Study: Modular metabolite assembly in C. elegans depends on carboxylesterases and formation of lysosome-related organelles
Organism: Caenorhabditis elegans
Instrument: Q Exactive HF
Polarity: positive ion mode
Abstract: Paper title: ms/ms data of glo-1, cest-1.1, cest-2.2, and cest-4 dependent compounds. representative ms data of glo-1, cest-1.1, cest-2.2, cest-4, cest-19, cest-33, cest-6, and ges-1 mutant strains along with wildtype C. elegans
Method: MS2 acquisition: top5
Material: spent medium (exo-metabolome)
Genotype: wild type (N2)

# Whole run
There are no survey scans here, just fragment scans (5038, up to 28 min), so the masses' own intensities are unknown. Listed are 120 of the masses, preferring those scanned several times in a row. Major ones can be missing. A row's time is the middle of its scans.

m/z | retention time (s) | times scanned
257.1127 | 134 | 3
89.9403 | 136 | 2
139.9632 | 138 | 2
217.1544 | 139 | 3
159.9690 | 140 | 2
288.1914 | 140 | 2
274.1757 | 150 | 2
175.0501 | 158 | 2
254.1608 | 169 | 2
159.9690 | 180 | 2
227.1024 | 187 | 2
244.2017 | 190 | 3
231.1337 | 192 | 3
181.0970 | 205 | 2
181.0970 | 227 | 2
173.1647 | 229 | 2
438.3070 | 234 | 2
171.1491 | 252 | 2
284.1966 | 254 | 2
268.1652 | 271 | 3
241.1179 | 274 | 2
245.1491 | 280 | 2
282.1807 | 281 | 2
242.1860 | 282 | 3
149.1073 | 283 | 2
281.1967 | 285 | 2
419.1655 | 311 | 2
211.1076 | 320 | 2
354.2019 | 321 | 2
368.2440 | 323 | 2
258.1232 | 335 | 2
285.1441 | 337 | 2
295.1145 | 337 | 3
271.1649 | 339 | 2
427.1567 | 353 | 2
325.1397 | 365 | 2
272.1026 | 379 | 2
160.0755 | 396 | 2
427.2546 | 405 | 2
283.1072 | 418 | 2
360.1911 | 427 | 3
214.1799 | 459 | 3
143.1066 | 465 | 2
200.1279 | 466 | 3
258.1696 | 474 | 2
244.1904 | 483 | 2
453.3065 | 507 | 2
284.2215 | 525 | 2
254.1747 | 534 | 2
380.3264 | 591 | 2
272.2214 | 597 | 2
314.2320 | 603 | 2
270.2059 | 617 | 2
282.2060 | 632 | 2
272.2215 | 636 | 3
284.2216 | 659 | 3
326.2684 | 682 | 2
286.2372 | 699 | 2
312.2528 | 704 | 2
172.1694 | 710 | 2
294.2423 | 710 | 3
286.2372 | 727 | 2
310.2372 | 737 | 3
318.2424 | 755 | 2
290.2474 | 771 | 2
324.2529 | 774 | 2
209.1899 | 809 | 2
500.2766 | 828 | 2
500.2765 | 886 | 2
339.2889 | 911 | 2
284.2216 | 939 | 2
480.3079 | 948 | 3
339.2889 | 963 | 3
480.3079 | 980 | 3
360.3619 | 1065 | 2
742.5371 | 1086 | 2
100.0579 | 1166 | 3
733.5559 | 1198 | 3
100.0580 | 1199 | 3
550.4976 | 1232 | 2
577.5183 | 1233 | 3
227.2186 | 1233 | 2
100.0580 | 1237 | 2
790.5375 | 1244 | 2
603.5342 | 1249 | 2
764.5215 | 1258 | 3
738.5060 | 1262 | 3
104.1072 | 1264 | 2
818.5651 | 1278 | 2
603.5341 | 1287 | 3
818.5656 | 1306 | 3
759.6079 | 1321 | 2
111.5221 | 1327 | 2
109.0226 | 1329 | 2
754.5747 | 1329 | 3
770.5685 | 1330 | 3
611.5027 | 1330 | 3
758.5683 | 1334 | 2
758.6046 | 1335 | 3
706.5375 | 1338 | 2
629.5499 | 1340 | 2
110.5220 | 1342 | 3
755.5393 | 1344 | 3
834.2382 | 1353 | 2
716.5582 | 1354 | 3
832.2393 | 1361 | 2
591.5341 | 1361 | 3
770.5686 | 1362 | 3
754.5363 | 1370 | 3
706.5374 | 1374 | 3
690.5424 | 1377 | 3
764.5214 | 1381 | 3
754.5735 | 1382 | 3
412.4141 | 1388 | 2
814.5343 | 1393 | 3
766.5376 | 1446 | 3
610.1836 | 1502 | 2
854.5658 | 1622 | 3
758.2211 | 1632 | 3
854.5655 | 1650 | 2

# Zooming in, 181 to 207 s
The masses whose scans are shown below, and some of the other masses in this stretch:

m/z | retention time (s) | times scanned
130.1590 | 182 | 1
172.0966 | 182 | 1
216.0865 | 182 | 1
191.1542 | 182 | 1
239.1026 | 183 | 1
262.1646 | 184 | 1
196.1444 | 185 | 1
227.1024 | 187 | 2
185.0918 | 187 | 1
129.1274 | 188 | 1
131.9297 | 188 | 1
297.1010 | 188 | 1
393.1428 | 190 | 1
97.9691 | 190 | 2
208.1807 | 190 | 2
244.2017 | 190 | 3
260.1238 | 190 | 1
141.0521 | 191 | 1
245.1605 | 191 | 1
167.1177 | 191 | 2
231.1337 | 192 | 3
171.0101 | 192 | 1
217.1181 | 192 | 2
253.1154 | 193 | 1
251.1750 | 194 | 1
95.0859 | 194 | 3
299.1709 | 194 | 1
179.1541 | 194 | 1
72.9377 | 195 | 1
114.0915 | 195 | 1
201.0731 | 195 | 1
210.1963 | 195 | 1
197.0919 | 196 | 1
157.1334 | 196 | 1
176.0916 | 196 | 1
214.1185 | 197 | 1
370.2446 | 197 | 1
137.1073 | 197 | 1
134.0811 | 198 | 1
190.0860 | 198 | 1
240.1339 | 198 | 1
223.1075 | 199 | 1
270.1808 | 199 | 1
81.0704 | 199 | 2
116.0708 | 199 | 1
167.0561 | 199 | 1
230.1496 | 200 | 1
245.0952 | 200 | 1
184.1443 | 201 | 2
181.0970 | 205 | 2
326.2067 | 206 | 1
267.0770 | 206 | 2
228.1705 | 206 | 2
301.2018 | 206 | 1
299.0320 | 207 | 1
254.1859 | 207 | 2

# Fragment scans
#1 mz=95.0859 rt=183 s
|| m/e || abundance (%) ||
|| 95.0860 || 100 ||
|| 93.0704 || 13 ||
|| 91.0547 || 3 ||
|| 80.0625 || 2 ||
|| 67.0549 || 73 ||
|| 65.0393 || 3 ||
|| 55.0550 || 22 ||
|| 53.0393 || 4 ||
Composition C7H11+; not identified further. Estimated probability 1.00.
Ranked candidates for C7H12O [M+H-H2O]+:
  2E,4Z-Heptadien-1-ol, CCC=CC=CCO: 0.13
  none of these: 0.87
Annotated peaks:
  53.0393 C4H5+
  55.0550 C4H7+
  65.0393 C5H5+
  67.0549 C5H7+
  95.0860 precursor

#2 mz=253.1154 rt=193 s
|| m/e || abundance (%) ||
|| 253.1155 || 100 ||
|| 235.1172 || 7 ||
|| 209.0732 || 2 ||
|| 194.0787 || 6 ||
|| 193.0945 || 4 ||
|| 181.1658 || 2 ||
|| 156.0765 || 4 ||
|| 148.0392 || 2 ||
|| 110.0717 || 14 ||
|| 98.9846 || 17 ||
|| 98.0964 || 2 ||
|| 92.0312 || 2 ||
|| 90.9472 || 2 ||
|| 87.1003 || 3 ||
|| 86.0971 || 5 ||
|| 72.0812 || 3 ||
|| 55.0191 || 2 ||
Likely formula C10H18N2O4 ([M+Na]+, ion C10H18N2NaO4+). Another ion of the same compound would help confirm this. Estimated probability 0.89.
Annotated peaks:
  72.0812 C4H10N+
  86.0971 C5H12N+
  98.0964 C6H12N+
  148.0392 C8H6NO2+
  193.0945 C8H14N2NaO2+
  194.0787 C8H13NNaO3+
  253.1155 precursor

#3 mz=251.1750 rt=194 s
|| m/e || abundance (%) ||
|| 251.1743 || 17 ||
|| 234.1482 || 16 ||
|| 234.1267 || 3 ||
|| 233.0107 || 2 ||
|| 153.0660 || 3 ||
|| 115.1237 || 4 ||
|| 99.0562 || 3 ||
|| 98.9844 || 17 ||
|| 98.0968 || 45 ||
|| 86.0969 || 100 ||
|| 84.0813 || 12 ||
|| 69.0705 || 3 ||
Likely formula C14H22N2O2 ([M+H]+, ion C14H23N2O2+). Estimated probability 0.91.
Annotated peaks:
  84.0813 C5H10N+
  86.0969 C5H12N+
  98.0968 C6H12N+
  115.1237 C6H15N2+
  251.1743 precursor

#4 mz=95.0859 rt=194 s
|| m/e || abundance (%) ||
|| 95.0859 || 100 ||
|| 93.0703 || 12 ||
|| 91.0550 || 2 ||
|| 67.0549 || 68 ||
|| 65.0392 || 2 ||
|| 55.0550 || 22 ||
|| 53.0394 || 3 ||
Composition C7H11+; not identified further. Estimated probability 1.00.
Ranked candidates for C7H12O [M+H-H2O]+:
  2E,4Z-Heptadien-1-ol, CCC=CC=CCO: 0.13
  none of these: 0.87
Annotated peaks:
  53.0394 C4H5+
  55.0550 C4H7+
  67.0549 C5H7+
  95.0859 precursor

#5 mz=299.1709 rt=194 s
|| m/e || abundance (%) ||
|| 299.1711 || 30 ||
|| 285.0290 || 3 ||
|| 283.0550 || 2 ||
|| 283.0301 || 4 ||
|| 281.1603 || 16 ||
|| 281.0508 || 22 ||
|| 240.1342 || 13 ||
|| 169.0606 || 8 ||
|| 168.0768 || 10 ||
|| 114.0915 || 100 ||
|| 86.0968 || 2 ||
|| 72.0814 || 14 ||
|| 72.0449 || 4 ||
Best ion formula, uncertain: C13H23N4O4+. Estimated probability 0.81.
Annotated peaks:
  72.0814 C4H10N+
  114.0915 C6H12NO+
  168.0768 C7H10N3O2+
  169.0606 C7H9N2O3+
  240.1342 C11H18N3O3+
  299.1711 precursor

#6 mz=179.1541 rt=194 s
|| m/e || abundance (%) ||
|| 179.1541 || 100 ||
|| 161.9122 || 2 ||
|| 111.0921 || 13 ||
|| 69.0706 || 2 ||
Likely formula C11H18N2 ([M+H]+, ion C11H19N2+). Estimated probability 0.93.
Annotated peaks:
  69.0706 C5H9+
  111.0921 C6H11N2+
  179.1541 precursor

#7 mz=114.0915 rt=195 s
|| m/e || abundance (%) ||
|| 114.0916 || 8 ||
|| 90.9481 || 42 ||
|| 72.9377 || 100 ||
Composition C6H12NO+; not identified further. May be an in-source fragment. Some main peaks are unassigned, so the spectrum may be mixed.

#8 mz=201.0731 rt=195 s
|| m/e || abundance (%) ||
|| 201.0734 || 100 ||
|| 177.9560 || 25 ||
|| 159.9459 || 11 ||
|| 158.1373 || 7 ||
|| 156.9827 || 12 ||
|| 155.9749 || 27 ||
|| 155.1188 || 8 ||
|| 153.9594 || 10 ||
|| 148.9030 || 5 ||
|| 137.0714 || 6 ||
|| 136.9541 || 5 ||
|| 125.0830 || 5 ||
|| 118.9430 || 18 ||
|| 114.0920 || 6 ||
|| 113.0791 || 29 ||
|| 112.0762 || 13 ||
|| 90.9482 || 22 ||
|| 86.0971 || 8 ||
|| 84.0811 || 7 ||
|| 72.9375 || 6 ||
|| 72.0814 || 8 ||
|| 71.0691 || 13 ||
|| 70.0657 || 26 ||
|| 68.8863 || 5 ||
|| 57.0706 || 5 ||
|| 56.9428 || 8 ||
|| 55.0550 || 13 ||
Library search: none. No confident formula.

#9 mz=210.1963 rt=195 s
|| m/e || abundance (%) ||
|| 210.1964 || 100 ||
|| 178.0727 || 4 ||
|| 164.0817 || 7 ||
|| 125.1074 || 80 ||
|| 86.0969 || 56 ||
Best ion formula, uncertain: C12H24N3+. Estimated probability 0.81.
Annotated peaks:
  86.0969 C5H12N+
  125.1074 C7H13N2+
  210.1964 precursor

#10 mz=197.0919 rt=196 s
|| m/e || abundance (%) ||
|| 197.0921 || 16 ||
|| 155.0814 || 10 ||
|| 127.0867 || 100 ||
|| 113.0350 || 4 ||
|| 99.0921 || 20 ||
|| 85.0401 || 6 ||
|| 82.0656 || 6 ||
Composition C9H13N2O3+; not identified further. Estimated probability 1.00.
Annotated peaks:
  82.0656 C5H8N+
  85.0401 C3H5N2O+
  99.0921 C5H11N2+
  127.0867 C6H11N2O+
  155.0814 C7H11N2O2+
  197.0921 precursor

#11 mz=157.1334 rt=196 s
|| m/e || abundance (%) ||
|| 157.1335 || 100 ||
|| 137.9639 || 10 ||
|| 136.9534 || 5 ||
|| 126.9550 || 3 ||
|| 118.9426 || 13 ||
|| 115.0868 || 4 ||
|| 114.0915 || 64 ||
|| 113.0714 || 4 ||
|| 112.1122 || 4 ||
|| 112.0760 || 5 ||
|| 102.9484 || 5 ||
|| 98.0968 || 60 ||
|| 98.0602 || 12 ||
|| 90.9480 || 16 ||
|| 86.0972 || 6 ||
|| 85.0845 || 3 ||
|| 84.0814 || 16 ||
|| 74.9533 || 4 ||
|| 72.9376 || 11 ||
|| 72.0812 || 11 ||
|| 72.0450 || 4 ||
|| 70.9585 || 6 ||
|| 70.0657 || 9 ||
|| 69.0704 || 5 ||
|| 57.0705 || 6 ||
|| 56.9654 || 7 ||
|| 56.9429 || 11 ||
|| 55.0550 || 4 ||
Composition C8H17N2O+; not identified further. Estimated probability 0.99.
Annotated peaks:
  55.0550 C4H7+
  57.0705 C4H9+
  69.0704 C5H9+
  70.0657 C4H8N+
  72.0450 C3H6NO+
  72.0812 C4H10N+
  84.0814 C5H10N+
  86.0972 C5H12N+
  98.0602 C5H8NO+
  98.0968 C6H12N+
  112.0760 C6H10NO+
  112.1122 C7H14N+
  113.0714 C5H9N2O+
  114.0915 C6H12NO+
  115.0868 C5H11N2O+
  157.1335 precursor

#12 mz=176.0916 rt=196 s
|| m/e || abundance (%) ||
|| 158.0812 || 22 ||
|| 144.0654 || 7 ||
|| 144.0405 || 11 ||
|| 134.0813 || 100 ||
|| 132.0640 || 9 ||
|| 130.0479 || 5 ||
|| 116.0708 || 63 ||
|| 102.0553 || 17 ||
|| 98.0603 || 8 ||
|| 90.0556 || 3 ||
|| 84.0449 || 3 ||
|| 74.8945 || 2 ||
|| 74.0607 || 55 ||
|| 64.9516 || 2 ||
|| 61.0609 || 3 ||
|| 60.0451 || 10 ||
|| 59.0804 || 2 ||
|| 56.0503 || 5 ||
Level 3: related to the [M+H]+ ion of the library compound, CC(=O)NC(C(=O)O)C(C)O, with +CH2 (+14.0157 Da). 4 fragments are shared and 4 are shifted. Formula C7H13NO4, [M+H]+. Treat the relationship as a lead only.
Annotated peaks:
  56.0503 C3H6N+
  60.0451 C2H6NO+
  74.0607 C3H8NO+
  84.0449 C4H6NO+
  98.0603 C5H8NO+
  102.0553 C4H8NO2+
  116.0708 C5H10NO2+
  134.0813 C5H12NO3+
  144.0654 C6H10NO3+
  158.0812 C7H12NO3+

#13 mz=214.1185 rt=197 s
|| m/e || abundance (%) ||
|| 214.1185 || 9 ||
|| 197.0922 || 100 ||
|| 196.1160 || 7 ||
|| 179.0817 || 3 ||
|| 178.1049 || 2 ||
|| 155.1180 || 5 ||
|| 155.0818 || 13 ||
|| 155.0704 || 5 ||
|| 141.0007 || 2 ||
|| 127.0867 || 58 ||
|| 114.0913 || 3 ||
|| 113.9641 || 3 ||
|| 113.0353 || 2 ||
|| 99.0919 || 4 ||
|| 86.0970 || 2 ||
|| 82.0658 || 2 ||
Likely formula C9H15N3O3 ([M+H]+, ion C9H16N3O3+). Estimated probability 0.90.
Ranked candidates for C9H15N3O3 [M+H]+:
  2-[(2S,5S)-3,6-dioxo-5-propan-2-ylpiperazin-2-yl]acetamide, CC(C)C1NC(=O)C(CC(N)=O)NC1=O (in silico): 0.21
  none of these: 0.79
Annotated peaks:
  99.0919 C5H11N2+
  127.0867 C6H11N2O+
  155.0704 C8H11O3+
  155.0818 C7H11N2O2+
  155.1180 C8H15N2O+
  197.0922 C9H13N2O3+
  214.1185 precursor

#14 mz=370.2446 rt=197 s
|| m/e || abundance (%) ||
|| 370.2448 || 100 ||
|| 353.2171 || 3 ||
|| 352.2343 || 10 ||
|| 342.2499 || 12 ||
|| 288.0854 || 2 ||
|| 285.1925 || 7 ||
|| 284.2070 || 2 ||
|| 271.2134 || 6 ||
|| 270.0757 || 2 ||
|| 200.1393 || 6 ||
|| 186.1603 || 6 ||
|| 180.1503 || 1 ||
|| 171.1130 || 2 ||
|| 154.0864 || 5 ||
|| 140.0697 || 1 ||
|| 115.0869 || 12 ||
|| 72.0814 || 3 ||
Likely formula C17H31N5O4 ([M+H]+, ion C17H32N5O4+). Estimated probability 0.90.
Annotated peaks:
  72.0814 C4H10N+
  115.0869 C5H11N2O+
  140.0697 C5H8N4O+•
  154.0864 C8H12NO2+
  171.1130 C8H15N2O2+
  180.1503 C10H18N3+
  186.1603 C9H20N3O+
  200.1393 C9H18N3O2+
  271.2134 C13H27N4O2+
  285.1925 C13H25N4O3+
  342.2499 C16H32N5O3+
  352.2343 C17H30N5O3+
  370.2448 precursor

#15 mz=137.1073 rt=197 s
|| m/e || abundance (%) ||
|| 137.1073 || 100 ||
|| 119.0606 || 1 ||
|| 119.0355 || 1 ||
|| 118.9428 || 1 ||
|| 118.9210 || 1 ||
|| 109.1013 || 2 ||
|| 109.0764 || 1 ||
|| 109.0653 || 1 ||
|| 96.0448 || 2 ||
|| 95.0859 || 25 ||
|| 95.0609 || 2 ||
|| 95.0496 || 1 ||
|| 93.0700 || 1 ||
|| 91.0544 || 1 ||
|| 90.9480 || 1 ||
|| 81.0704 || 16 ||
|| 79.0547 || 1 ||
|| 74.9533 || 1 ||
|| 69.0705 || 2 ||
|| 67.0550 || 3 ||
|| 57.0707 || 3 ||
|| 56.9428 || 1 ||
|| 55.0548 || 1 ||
Composition C8H13N2+; not identified further. Estimated probability 0.99.
Annotated peaks:
  57.0707 C4H9+
  67.0550 C5H7+
  69.0705 C5H9+
  81.0704 C6H9+
  95.0609 C5H7N2+
  95.0859 C7H11+
  109.0764 C6H9N2+
  137.1073 precursor

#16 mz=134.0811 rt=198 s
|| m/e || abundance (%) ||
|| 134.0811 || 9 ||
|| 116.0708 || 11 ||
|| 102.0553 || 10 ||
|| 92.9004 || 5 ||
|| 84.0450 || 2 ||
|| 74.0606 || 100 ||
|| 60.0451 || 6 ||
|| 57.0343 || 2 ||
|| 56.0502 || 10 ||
Composition C5H12NO3+; not identified further. Estimated probability 1.00.
Annotated peaks:
  56.0502 C3H6N+
  60.0451 C2H6NO+
  74.0606 C3H8NO+
  102.0553 C4H8NO2+
  116.0708 C5H10NO2+
  134.0811 precursor

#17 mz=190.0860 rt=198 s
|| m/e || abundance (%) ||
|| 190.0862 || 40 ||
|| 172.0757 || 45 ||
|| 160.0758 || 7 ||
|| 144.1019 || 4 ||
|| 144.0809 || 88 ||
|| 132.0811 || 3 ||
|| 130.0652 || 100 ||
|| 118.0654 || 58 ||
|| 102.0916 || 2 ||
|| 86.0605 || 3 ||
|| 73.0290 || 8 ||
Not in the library, but it fragments like Indolelactic acid (O=C(O)C(O)Cc1c[nH]c2ccccc12) offset by -15.9949 = -O. 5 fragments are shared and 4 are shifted. Formula C11H11NO2, [M+H]+. Treat the relationship as a lead only.
Annotated peaks:
  118.0654 C8H8N+
  130.0652 C9H8N+
  132.0811 C9H10N+
  144.0809 C10H10N+
  160.0758 C10H10NO+
  172.0757 C11H10NO+
  190.0862 precursor

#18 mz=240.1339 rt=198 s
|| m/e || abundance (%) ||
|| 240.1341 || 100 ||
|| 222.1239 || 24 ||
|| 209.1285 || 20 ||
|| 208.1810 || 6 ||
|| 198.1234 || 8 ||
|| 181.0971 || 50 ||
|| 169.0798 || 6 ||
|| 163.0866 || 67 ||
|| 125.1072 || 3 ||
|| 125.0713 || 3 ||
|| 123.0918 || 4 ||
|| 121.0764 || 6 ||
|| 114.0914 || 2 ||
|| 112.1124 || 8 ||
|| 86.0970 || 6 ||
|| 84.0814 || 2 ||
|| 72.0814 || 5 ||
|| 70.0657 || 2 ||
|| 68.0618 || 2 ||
Best ion formula, uncertain: C11H18N3O3+. Estimated probability 0.89.
Annotated peaks:
  72.0814 C4H10N+
  86.0970 C5H12N+
  112.1124 C7H14N+
  121.0764 C7H9N2+
  123.0918 C7H11N2+
  125.1072 C7H13N2+
  163.0866 C9H11N2O+
  181.0971 C9H13N2O2+
  198.1234 C9H16N3O2+
  222.1239 C11H16N3O2+
  240.1341 precursor

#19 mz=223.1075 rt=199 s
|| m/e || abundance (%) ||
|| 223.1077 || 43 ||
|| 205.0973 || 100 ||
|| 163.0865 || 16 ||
Likely formula C11H14N2O3 ([M+H]+, ion C11H15N2O3+). Estimated probability 0.85.
Annotated peaks:
  163.0865 C9H11N2O+
  205.0973 C11H13N2O2+
  223.1077 precursor

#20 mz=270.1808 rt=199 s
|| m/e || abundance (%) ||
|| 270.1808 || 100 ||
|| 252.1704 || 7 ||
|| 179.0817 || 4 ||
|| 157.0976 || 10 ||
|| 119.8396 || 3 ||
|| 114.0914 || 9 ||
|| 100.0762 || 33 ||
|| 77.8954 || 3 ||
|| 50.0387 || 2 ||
Likely formula C13H23N3O3 ([M+H]+, ion C13H24N3O3+). Estimated probability 0.74.
Annotated peaks:
  100.0762 C5H10NO+
  114.0914 C6H12NO+
  157.0976 C7H13N2O2+
  252.1704 C13H22N3O2+
  270.1808 precursor

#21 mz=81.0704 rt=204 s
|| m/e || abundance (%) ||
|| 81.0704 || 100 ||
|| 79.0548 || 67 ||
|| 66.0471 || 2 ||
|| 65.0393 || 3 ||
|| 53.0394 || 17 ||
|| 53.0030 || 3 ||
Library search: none. No confident formula. Precursor loses C2H4 to 53.0394. Small ions: 79.0548 C6H7+.

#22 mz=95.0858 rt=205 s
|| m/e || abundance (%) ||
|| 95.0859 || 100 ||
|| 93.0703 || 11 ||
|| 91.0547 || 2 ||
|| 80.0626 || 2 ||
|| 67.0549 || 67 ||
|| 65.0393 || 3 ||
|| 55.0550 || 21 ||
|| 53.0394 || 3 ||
Composition C7H11+; not identified further. Estimated probability 1.00.
Ranked candidates for C7H12O [M+H-H2O]+:
  2E,4Z-Heptadien-1-ol, CCC=CC=CCO: 0.13
  none of these: 0.87
Annotated peaks:
  53.0394 C4H5+
  55.0550 C4H7+
  65.0393 C5H5+
  67.0549 C5H7+
  95.0859 precursor

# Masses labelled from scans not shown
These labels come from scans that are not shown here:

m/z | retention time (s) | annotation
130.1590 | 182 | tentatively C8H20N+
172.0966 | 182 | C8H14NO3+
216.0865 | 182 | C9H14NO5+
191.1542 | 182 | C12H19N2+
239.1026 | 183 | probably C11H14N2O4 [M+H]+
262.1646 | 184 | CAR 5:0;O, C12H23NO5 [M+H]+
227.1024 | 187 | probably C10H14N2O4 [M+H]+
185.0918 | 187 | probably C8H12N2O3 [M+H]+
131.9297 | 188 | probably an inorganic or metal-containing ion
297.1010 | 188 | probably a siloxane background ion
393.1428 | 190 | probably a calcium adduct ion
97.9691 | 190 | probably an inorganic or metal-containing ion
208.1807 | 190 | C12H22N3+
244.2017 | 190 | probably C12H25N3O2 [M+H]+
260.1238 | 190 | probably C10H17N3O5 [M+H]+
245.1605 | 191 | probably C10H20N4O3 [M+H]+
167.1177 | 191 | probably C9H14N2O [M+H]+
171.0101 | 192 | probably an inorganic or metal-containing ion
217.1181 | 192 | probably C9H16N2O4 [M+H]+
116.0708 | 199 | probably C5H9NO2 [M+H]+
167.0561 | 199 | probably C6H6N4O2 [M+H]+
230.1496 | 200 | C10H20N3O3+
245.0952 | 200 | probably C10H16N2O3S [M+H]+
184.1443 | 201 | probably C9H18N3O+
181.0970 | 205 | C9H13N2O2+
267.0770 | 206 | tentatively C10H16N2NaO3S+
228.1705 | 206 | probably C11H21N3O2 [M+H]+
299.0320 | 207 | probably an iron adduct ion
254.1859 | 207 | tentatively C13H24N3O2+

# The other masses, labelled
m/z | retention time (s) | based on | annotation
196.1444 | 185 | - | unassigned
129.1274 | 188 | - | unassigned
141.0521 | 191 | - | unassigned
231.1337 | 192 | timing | probably [M+H]+ of the molecule that gives 253.1154 (C10H18N2O4)
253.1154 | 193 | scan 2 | probably C10H18N2O4 [M+Na]+
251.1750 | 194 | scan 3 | probably C14H22N2O2 [M+H]+
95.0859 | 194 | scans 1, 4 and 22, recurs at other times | C7H11+ (perhaps background, or a peak's tail)
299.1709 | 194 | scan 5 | tentatively C13H23N4O4+
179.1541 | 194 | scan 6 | probably C11H18N2 [M+H]+
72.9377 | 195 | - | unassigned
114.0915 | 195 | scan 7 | probably C6H12NO+ (the spectrum may be mixed)
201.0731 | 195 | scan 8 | unassigned
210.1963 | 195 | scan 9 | tentatively C12H24N3+
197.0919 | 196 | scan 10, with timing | probably [M+H-NH3]+ of the molecule that gives 214.1185 (C9H15N3O3)
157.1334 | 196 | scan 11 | C8H17N2O+
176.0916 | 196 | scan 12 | probably C7H13NO4 [M+H]+
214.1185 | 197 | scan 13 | probably C9H15N3O3 [M+H]+
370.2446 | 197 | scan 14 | probably C17H31N5O4 [M+H]+
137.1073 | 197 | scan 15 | C8H13N2+
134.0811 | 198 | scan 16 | C5H12NO3+
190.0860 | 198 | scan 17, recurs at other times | probably C11H11NO2 [M+H]+ (perhaps background, or a peak's tail)
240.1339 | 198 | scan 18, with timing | probably [M+NH4]+ of the molecule that gives 223.1075 (C11H14N2O3)
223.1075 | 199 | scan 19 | probably C11H14N2O3 [M+H]+
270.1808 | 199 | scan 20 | probably C13H23N3O3 [M+H]+
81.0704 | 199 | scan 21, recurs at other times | unassigned (perhaps background, or a peak's tail)
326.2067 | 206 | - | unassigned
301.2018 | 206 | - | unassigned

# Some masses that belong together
- At 193 s, 2 masses probably come from one molecule, C10H18N2O4: 253.1154 [M+Na]+ and 231.1337 [M+H]+.
- At 197 s, 2 masses probably come from one molecule, C9H15N3O3: 214.1185 [M+H]+ and 197.0919 [M+H-NH3]+.
- At 199 s, 2 masses probably come from one molecule, C11H14N2O3: 223.1075 [M+H]+ and 240.1339 [M+NH4]+.